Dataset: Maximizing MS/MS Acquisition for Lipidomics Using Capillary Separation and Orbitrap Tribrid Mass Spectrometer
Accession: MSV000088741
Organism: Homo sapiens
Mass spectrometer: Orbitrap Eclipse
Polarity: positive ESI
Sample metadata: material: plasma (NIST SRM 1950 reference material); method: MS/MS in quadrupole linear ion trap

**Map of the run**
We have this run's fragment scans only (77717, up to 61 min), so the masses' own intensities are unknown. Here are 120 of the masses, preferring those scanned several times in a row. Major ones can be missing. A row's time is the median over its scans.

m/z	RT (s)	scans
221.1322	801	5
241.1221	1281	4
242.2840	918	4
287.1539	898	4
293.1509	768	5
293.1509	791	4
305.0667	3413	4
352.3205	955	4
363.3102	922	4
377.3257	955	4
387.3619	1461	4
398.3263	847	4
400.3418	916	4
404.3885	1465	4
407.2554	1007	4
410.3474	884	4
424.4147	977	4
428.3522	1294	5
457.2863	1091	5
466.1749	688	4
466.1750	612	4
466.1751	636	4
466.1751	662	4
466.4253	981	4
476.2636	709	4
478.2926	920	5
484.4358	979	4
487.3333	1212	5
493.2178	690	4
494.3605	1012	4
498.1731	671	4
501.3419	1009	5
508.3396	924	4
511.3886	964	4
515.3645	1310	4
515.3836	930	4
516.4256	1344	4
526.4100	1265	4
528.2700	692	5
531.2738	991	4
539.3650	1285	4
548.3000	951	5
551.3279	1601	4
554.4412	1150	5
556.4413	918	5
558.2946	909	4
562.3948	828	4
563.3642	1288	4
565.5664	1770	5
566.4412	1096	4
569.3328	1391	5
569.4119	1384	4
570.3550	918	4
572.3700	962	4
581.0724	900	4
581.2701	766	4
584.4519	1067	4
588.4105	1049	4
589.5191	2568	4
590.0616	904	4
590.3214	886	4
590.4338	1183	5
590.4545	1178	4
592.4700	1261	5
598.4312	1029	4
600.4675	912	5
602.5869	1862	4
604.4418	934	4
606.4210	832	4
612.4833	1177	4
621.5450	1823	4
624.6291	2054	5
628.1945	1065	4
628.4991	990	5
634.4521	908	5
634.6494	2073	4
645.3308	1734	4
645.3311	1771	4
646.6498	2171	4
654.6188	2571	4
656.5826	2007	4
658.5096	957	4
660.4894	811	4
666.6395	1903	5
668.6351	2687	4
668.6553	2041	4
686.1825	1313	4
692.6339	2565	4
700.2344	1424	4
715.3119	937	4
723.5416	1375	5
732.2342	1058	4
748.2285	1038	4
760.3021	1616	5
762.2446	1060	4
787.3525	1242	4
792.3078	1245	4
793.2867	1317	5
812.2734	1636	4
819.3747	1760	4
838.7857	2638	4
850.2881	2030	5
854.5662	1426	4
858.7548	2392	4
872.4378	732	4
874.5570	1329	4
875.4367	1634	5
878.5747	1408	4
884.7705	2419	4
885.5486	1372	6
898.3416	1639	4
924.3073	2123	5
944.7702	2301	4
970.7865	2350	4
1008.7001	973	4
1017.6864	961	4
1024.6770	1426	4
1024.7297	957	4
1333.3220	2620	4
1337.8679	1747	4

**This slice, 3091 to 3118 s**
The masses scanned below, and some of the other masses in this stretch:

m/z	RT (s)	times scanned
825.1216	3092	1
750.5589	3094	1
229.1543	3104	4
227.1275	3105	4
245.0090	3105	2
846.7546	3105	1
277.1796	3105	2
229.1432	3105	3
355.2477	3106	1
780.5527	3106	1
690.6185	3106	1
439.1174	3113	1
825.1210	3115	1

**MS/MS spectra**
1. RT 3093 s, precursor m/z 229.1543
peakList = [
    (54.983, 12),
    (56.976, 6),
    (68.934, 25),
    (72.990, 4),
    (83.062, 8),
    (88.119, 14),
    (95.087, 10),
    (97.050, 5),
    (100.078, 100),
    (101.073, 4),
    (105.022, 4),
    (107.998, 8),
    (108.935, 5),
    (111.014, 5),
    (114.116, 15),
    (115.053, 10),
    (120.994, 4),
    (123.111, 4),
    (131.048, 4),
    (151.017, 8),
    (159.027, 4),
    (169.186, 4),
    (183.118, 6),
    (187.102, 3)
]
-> Tentative composition C11H21N2O3+. This scan alone may not settle the call. Some main peaks are unassigned, so the spectrum may be mixed.

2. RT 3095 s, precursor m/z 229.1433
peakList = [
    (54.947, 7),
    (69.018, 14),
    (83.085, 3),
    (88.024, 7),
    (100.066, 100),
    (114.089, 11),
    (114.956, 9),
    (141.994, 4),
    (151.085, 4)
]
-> Tentative composition C12H21O4+. Another ion of the same compound would help confirm this. Some main peaks are unassigned, so the spectrum may be mixed.

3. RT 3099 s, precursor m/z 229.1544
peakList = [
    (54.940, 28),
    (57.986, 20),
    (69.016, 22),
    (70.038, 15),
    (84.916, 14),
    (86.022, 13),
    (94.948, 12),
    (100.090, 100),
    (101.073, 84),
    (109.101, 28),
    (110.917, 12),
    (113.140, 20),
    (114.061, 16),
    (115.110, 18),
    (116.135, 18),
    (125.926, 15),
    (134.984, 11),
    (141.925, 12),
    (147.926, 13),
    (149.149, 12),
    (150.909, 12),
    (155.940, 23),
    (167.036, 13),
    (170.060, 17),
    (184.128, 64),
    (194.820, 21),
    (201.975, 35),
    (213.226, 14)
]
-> Tentative composition C11H21N2O3+. This scan alone may not settle the call. Some main peaks are unassigned, so the spectrum may be mixed.

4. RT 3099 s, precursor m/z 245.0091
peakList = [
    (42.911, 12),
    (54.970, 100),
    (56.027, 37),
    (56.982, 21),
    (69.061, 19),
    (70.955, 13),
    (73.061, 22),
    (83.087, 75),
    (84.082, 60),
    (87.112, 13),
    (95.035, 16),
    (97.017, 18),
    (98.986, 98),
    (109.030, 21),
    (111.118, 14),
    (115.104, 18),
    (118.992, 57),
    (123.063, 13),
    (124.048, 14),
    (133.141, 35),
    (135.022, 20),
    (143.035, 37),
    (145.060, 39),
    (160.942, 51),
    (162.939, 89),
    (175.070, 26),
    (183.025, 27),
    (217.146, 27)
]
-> No annotation.

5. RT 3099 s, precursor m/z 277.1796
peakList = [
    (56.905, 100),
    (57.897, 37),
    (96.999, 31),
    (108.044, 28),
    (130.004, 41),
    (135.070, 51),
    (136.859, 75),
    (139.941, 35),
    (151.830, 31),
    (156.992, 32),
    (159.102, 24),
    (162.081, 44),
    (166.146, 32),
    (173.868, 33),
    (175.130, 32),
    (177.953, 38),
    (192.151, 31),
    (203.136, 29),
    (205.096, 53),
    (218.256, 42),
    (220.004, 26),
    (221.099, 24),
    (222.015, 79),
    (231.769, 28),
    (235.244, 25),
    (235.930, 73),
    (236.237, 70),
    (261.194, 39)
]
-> Tentative composition C17H25O3+. Another ion of the same compound would help confirm this. Some main peaks are unassigned, so the spectrum may be mixed.

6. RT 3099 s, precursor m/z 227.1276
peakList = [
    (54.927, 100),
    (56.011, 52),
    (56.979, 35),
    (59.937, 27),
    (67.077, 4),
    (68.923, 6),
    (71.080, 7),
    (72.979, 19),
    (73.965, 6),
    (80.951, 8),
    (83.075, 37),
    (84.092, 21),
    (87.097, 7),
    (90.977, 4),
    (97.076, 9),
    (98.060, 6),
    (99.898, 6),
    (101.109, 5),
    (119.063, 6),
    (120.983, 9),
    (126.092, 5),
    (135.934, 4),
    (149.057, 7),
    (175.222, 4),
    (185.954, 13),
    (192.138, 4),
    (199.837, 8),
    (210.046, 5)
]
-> Ion formula C12H19O4+; adduct and structure open. This scan alone may not settle the call. Some main peaks are unassigned, so the spectrum may be mixed.

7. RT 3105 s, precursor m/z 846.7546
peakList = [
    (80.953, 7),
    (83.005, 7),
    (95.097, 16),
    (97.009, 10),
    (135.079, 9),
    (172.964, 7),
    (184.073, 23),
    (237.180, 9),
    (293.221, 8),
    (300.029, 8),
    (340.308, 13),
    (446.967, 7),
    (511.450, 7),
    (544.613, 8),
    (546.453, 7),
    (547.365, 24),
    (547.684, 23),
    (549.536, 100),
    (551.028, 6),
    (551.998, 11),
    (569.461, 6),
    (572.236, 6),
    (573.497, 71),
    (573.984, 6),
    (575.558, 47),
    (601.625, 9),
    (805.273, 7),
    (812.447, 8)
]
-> Tentative composition C53H100NO6+.

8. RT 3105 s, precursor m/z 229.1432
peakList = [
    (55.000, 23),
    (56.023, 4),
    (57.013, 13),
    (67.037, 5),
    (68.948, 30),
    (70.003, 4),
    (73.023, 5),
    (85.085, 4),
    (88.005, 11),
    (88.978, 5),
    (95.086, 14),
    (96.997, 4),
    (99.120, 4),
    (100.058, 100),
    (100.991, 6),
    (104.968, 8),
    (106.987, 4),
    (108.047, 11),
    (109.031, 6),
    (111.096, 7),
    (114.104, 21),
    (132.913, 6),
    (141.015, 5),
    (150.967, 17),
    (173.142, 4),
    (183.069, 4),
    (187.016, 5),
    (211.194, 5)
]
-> Tentative composition C12H21O4+. Another ion of the same compound would help confirm this. Some main peaks are unassigned, so the spectrum may be mixed.

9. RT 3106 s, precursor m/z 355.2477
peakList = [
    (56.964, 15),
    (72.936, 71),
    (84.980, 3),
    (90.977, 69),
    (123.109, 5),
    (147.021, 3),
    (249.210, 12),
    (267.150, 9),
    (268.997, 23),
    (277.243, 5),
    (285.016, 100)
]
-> Reads as siloxane background ion. This scan alone may not settle the call. Confidence 0.93.

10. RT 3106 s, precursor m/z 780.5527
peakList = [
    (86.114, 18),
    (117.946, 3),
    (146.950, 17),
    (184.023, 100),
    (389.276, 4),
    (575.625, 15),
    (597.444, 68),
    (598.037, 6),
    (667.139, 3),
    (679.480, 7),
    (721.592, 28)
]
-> A weak lead: PC 36:5, C44H79NO8P, [M]+.

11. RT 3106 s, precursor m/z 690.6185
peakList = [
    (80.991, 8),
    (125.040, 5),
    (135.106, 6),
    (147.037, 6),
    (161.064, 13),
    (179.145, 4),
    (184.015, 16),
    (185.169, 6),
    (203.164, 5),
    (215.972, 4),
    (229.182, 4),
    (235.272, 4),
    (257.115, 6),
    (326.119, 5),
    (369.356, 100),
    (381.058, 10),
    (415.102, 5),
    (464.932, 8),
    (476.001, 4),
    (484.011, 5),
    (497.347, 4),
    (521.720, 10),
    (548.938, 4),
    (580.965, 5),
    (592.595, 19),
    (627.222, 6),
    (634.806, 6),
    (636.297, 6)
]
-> Tentative composition C47H80NO2+. Some main peaks are unassigned, so the spectrum may be mixed.

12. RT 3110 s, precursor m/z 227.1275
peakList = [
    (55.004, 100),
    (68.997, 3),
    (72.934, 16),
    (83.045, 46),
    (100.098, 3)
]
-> Tentative composition C12H19O4+. This scan alone may not settle the call. Some main peaks are unassigned, so the spectrum may be mixed.

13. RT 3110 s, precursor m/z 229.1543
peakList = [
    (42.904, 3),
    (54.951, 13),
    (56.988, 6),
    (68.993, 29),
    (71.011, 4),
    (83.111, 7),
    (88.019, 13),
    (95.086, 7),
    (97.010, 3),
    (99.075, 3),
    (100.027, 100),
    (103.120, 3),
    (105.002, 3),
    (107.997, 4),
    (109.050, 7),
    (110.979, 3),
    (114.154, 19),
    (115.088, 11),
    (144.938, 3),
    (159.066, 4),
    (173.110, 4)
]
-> Tentative composition C11H21N2O3+. This scan alone may not settle the call. Confidence 0.78.
Peak formulas, by exact mass:
  m/z 95.086 C7H11+

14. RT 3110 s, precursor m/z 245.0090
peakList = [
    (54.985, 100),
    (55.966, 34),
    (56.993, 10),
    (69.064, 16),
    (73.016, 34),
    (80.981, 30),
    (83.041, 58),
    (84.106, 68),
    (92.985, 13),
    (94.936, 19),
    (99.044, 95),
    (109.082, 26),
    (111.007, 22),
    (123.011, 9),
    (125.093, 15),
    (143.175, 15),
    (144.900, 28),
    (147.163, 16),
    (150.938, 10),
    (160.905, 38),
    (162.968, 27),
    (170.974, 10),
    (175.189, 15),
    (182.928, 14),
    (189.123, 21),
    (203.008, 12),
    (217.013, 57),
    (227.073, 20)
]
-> Mass differences fit CO to 217.013.

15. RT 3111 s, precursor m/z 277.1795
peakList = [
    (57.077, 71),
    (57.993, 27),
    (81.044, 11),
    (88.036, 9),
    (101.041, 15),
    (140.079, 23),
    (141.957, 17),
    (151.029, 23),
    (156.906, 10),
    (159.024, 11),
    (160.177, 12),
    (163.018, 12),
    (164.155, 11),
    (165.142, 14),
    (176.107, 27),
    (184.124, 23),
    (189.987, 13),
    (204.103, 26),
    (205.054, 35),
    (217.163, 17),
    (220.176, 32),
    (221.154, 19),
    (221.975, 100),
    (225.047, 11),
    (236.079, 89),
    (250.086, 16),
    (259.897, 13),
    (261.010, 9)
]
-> Tentative composition C17H25O3+. Another ion of the same compound would help confirm this. Some main peaks are unassigned, so the spectrum may be mixed.

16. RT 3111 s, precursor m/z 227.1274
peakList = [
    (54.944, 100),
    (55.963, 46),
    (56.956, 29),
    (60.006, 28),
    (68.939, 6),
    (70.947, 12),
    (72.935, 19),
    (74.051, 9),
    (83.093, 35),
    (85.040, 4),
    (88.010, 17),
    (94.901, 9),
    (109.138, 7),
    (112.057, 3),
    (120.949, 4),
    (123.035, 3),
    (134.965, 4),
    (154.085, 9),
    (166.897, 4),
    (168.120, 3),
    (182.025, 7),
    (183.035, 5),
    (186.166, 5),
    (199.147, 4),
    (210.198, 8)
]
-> Tentative composition C12H19O4+. This scan alone may not settle the call. Some main peaks are unassigned, so the spectrum may be mixed.

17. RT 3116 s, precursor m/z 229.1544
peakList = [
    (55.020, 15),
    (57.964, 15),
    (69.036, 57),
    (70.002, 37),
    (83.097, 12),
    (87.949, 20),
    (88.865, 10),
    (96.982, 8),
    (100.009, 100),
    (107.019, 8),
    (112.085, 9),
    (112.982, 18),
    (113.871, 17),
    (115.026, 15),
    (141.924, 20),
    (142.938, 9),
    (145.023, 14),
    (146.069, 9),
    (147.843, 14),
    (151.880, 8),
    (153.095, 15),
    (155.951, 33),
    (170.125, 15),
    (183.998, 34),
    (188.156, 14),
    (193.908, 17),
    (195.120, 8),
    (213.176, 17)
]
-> Tentative composition C11H21N2O3+. This scan alone may not settle the call. Some main peaks are unassigned, so the spectrum may be mixed.

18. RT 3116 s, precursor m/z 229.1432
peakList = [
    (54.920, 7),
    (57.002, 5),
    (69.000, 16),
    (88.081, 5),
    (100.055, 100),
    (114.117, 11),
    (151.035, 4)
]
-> Tentative composition C12H21O4+. Another ion of the same compound would help confirm this. Some main peaks are unassigned, so the spectrum may be mixed.

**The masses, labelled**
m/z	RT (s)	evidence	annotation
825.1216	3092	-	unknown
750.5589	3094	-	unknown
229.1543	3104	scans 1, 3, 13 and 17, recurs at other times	tentatively C11H21N2O3+ (the spectrum may be mixed) (perhaps background, or a peak's tail)
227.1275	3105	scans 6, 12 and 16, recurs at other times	probably C12H19O4+ (the spectrum may be mixed) (perhaps background, or a peak's tail)
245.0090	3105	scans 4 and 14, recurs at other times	unknown (perhaps background, or a peak's tail)
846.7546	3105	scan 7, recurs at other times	tentatively C53H100NO6+ (perhaps background, or a peak's tail)
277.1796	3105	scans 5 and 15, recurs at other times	tentatively C17H25O3+ (the spectrum may be mixed) (perhaps background, or a peak's tail)
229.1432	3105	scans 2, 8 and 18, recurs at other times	tentatively C12H21O4+ (the spectrum may be mixed) (perhaps background, or a peak's tail)
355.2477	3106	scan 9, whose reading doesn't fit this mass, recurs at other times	unknown (perhaps background, or a peak's tail)
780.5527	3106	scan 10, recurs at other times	tentatively PC 36:5, C44H79NO8P [M]+ (perhaps background, or a peak's tail)
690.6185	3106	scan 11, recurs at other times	tentatively C47H80NO2+ (the spectrum may be mixed) (perhaps background, or a peak's tail)
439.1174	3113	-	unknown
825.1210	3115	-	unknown